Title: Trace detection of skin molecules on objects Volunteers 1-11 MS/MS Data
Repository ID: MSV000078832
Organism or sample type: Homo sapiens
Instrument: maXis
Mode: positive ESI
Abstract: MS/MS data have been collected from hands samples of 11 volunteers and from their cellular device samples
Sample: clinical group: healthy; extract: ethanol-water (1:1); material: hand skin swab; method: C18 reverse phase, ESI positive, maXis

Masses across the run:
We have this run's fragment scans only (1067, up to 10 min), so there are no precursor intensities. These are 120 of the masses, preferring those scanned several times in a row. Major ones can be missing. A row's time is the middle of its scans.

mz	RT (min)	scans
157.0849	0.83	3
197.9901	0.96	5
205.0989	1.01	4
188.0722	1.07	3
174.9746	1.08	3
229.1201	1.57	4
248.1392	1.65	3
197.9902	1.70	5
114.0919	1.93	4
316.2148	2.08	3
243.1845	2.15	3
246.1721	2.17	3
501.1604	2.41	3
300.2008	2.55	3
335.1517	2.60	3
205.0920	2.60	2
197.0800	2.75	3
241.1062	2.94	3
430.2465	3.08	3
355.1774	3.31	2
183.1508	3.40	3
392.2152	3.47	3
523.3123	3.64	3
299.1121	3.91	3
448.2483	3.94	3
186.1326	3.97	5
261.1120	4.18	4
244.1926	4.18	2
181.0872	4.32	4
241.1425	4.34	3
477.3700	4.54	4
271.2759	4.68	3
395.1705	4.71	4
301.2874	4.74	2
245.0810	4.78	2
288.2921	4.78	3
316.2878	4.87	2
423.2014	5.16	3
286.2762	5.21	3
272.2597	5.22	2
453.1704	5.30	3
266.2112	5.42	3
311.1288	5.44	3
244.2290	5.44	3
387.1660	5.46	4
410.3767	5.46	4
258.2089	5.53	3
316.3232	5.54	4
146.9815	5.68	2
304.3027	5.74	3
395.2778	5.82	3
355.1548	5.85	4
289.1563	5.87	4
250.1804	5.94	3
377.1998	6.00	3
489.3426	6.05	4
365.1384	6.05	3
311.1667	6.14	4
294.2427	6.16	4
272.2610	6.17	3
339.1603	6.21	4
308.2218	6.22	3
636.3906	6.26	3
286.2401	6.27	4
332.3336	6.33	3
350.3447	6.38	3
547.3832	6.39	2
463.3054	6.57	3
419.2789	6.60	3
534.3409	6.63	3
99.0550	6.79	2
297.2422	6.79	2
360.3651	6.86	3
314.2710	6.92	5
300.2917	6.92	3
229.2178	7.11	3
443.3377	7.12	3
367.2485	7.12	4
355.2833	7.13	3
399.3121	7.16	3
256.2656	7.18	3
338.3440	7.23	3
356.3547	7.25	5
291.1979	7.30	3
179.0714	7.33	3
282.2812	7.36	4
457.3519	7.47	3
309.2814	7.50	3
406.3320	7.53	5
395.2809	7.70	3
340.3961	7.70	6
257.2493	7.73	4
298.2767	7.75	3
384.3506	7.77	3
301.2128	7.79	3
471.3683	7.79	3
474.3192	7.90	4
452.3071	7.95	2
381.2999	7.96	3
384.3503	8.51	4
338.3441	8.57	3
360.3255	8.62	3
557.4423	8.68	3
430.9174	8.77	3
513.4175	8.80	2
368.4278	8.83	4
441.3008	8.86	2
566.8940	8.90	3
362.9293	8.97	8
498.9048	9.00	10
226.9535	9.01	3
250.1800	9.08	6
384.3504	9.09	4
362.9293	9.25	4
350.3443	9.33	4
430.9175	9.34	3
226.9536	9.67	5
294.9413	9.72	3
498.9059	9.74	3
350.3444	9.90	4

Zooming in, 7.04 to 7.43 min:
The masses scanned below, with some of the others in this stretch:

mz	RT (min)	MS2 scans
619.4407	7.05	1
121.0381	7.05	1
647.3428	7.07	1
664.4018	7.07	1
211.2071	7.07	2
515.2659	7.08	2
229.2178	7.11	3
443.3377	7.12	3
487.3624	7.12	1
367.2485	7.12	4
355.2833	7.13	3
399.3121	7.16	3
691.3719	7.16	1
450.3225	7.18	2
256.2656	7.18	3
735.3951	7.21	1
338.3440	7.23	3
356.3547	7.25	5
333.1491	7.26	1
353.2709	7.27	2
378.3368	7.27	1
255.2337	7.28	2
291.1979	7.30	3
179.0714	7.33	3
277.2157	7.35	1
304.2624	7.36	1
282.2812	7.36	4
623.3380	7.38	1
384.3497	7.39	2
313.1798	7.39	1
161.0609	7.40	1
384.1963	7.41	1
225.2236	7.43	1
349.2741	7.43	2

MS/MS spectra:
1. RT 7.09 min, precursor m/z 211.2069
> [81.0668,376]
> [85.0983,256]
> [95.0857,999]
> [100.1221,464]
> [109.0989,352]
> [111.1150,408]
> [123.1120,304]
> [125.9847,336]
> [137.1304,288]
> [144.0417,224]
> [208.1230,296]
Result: Tentative composition C14H27O+. Some main peaks are unassigned, so the spectrum may be mixed.

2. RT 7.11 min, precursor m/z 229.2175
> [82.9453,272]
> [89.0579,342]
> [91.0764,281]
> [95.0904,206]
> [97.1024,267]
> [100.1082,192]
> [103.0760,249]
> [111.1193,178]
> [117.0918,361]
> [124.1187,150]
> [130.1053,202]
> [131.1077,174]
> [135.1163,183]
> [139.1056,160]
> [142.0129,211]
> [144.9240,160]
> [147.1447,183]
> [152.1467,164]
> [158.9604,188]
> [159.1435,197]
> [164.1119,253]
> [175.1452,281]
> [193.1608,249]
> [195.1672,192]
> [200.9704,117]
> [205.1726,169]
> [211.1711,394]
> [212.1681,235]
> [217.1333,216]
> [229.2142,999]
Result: Tentative composition C14H29O2+. Some main peaks are unassigned, so the spectrum may be mixed.

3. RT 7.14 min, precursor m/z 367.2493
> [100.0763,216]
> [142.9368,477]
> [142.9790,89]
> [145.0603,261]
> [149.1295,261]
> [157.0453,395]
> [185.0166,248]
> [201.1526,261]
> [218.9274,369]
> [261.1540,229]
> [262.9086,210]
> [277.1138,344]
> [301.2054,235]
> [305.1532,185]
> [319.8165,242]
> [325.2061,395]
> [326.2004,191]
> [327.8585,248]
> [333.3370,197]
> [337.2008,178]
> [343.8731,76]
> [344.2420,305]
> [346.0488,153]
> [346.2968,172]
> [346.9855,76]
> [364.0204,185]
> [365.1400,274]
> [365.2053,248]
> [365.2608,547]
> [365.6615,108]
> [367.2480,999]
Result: By mass alone: 145.0603 C5H9N2O3+, 100.0763 C5H10NO+.

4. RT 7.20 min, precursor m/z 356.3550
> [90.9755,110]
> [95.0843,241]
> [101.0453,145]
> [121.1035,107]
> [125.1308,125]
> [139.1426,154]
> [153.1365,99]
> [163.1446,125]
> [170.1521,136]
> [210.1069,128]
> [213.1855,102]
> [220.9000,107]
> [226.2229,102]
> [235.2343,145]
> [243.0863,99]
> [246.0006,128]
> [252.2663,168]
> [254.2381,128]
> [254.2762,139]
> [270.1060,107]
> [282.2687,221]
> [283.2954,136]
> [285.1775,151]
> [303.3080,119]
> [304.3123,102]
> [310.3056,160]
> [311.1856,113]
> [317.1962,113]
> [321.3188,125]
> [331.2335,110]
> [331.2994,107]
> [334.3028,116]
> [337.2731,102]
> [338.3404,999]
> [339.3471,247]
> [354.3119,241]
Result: The ion is C22H46NO2+. Some main peaks are unassigned, so the spectrum may be mixed.

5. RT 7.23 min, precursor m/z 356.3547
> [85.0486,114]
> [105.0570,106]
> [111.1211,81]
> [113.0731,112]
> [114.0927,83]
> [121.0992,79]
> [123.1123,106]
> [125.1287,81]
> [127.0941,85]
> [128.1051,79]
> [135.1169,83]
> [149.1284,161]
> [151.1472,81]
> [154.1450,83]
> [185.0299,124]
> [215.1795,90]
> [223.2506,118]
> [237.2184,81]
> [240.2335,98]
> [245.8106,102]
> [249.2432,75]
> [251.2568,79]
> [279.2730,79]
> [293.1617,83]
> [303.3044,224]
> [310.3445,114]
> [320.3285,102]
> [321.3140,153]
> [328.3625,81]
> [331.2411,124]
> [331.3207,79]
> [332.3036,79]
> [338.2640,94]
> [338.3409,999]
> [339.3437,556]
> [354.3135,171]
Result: The ion is C22H46NO2+.

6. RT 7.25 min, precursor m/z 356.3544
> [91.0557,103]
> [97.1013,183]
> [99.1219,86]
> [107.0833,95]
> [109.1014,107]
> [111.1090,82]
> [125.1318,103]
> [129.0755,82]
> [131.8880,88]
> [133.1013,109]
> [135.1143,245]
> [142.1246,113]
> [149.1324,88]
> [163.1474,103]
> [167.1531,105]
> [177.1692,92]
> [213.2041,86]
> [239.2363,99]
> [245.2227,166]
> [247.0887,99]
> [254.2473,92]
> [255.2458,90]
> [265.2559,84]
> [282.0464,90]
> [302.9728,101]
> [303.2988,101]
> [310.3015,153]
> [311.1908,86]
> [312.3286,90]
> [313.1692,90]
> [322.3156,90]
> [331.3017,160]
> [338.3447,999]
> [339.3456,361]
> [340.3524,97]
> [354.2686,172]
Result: The ion is C22H46NO2+.

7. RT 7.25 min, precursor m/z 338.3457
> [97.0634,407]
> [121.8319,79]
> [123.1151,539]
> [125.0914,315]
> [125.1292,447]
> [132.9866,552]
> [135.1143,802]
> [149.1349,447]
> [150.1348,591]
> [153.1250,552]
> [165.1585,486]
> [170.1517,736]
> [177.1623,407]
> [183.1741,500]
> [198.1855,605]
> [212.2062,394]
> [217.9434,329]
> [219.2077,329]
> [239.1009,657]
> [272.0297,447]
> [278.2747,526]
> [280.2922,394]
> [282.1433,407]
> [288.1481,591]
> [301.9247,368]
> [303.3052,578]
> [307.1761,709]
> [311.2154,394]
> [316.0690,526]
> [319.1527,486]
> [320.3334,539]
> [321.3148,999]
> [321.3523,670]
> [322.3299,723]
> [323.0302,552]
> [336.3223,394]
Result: Tentative composition C22H44NO+. Some main peaks are unassigned, so the spectrum may be mixed.

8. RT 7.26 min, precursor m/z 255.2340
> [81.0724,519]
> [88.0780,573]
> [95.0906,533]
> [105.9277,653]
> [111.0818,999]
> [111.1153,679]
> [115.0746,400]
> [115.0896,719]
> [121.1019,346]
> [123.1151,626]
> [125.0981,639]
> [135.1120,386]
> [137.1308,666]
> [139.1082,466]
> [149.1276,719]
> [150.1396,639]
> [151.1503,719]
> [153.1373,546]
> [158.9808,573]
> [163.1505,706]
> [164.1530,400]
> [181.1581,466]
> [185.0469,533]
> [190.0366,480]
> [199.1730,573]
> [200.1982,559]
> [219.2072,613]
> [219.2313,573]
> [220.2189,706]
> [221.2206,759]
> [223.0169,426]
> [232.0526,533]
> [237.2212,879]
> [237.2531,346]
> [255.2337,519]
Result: The ion is C16H31O2+. Some main peaks are unassigned, so the spectrum may be mixed.

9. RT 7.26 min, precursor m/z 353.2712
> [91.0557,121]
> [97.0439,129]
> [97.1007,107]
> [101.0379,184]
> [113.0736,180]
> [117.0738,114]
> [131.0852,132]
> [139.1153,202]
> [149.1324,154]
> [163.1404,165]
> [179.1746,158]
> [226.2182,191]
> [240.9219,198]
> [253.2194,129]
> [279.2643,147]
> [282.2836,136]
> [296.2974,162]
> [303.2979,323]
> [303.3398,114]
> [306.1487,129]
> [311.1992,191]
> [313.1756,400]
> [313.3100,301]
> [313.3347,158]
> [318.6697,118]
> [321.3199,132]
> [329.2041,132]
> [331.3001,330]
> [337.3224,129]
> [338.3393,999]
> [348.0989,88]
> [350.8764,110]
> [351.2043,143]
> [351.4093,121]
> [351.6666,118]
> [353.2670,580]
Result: Tentative composition C21H37O4+. This spectrum alone may not be enough to confirm it. Some main peaks are unassigned, so the spectrum may be mixed.

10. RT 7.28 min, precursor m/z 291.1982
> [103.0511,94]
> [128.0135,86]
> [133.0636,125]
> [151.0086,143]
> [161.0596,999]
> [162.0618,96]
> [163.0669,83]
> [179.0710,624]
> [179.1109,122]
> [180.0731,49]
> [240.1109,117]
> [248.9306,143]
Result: [M+H]+ of C18H26O3; best candidate, uncertain: Octinoxate, CCCCC(CC)COC(=O)C=Cc1ccc(OC)cc1. Confidence 0.69. Class: Cinnamic acids and derivatives. This scan alone may not settle the call.
Peak assignments:
- 179.0710 = C10H11O3+
- 161.0596 = C10H9O2+
- 133.0636 = C9H9O+
Structure candidates for C18H26O3 [M+H]+, most likely first:
- 0.69 Octinoxate, CCCCC(CC)COC(=O)C=Cc1ccc(OC)cc1
- 0.14 octyl 3-(4-methoxyphenyl)prop-2-enoate, CCCCCCCCOC(=O)C=Cc1ccc(OC)cc1
- 0.17 other

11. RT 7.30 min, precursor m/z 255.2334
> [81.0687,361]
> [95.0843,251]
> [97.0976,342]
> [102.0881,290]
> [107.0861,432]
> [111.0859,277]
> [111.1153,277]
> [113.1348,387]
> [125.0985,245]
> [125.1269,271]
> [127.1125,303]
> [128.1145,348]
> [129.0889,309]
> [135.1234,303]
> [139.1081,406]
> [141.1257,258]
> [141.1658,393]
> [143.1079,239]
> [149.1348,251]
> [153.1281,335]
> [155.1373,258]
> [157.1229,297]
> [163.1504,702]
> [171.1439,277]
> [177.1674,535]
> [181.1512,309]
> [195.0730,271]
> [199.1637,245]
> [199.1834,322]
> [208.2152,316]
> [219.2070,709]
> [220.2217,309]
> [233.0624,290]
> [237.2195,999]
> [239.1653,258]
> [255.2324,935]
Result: The ion is C16H31O2+. Some main peaks are unassigned, so the spectrum may be mixed.

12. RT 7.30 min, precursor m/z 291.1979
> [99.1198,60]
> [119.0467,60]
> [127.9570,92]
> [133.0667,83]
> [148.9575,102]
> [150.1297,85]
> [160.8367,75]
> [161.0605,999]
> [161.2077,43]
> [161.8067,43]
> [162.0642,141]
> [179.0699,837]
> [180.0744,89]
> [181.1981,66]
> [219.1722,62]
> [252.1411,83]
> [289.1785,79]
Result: [M+H]+ of C18H26O3; best candidate, uncertain: Octinoxate, CCCCC(CC)COC(=O)C=Cc1ccc(OC)cc1. Confidence 0.70. Class: Cinnamic acids and derivatives. This scan alone may not settle the call.
Peak assignments:
- 179.0699 = C10H11O3+
- 161.0605 = C10H9O2+
Structure candidates for C18H26O3 [M+H]+, most likely first:
- 0.70 Octinoxate, CCCCC(CC)COC(=O)C=Cc1ccc(OC)cc1
- 0.14 octyl 3-(4-methoxyphenyl)prop-2-enoate, CCCCCCCCOC(=O)C=Cc1ccc(OC)cc1
- 0.16 other

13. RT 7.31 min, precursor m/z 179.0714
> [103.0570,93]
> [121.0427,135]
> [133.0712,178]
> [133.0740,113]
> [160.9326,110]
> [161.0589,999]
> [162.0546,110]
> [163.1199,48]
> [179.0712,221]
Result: C10H11O3+; most likely C10H10O3 as [M+H]+. No structure assigned. Confidence 0.93.
Peak assignments:
- 179.0712 = C10H11O3+ precursor
- 161.0589 = C10H9O2+

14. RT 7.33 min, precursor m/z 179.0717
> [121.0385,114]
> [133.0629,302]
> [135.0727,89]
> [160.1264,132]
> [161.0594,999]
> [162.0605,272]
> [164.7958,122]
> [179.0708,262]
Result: C10H11O3+; most likely C10H10O3 as [M+H]+. No structure assigned. This scan alone may not settle the call. Confidence 0.82.
Peak assignments:
- 179.0708 = C10H11O3+ precursor
- 161.0594 = C10H9O2+

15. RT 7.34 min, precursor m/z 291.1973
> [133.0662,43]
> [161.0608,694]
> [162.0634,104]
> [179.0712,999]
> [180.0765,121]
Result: [M+H]+ of C18H26O3; a weak lead is Octinoxate, CCCCC(CC)COC(=O)C=Cc1ccc(OC)cc1 or something close to it. This scan alone may not settle the call. Confidence 0.54.
Peak assignments:
- 179.0712 = C10H11O3+
Structure candidates for C18H26O3 [M+H]+, most likely first:
- 0.45 Octinoxate, CCCCC(CC)COC(=O)C=Cc1ccc(OC)cc1
- 0.16 octyl 3-(4-methoxyphenyl)prop-2-enoate, CCCCCCCCOC(=O)C=Cc1ccc(OC)cc1
- 0.05 2-ethylhexyl (E)-3-[4-(hydroxymethyl)phenyl]prop-2-enoate, CCCCC(CC)COC(=O)C=Cc1ccc(CO)cc1
- 0.34 other

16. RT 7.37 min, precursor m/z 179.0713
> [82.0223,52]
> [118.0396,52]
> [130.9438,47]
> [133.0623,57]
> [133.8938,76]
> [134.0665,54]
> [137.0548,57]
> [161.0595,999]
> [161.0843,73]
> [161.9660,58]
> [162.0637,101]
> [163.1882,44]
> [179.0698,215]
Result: C10H11O3+; most likely C10H10O3 as [M+H]+. No structure assigned. Confidence 1.00.
Peak assignments:
- 179.0698 = C10H11O3+ precursor
- 161.0595 = C10H9O2+
Structure candidates for C10H10O3 [M+H]+, most likely first:
- 0.08 2-Methoxycinnamic acid, COc1ccccc1C=CC(=O)O
- 0.04 3-Methoxycinnamic acid, COc1cccc(C=CC(=O)O)c1
- 0.03 4-Methoxycinnamic acid, COc1ccc(C=CC(=O)O)cc1
- 0.85 other

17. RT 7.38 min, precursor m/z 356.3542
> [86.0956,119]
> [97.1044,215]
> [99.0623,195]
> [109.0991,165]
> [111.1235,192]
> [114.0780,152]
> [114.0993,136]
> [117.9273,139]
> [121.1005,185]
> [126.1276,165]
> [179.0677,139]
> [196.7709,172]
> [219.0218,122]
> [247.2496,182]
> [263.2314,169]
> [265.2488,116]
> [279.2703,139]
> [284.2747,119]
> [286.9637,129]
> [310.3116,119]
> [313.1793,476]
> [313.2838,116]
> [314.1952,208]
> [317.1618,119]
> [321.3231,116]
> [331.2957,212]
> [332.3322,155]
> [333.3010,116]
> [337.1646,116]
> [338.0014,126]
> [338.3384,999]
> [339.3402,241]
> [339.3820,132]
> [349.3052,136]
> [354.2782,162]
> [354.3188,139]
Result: Tentative composition C22H46NO2+. Some main peaks are unassigned, so the spectrum may be mixed.

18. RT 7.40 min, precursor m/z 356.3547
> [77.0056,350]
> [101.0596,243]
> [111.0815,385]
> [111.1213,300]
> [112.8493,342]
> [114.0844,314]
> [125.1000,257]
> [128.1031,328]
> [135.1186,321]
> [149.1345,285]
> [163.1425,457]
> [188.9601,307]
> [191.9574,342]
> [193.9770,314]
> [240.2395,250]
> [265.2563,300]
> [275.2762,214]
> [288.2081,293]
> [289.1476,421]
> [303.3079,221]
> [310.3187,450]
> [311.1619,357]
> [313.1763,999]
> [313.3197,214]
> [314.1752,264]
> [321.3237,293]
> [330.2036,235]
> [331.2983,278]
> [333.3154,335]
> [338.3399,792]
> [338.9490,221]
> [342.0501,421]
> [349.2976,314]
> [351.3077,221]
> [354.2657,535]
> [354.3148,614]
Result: Tentative composition C22H46NO2+. Some main peaks are unassigned, so the spectrum may be mixed.

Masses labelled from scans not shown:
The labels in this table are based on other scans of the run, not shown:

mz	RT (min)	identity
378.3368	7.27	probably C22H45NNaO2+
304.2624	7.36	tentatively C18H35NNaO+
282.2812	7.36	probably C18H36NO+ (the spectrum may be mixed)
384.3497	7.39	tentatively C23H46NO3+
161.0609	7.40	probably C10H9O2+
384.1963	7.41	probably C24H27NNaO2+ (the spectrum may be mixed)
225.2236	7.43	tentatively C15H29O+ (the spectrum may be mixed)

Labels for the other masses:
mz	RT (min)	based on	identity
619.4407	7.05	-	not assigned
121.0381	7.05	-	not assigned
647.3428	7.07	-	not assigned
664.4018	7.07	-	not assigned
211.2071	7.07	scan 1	tentatively C14H27O+ (the spectrum may be mixed)
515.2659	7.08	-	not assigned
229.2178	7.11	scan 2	tentatively C14H29O2+ (the spectrum may be mixed)
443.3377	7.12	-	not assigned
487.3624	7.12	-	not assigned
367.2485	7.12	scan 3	not assigned
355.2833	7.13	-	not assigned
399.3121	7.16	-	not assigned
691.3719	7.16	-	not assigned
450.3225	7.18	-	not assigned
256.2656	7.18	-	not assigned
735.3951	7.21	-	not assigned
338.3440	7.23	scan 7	tentatively C22H44NO+ (the spectrum may be mixed)
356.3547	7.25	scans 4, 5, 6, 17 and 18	probably C22H46NO2+ (the spectrum may be mixed)
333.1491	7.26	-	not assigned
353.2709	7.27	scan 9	tentatively C21H37O4+ (the spectrum may be mixed)
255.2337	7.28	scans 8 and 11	probably C16H31O2+ (the spectrum may be mixed)
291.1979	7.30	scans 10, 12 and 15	tentatively Octinoxate, C18H26O3 [M+H]+, usually a lab contaminant
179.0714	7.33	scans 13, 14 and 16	probably C10H10O3 [M+H]+
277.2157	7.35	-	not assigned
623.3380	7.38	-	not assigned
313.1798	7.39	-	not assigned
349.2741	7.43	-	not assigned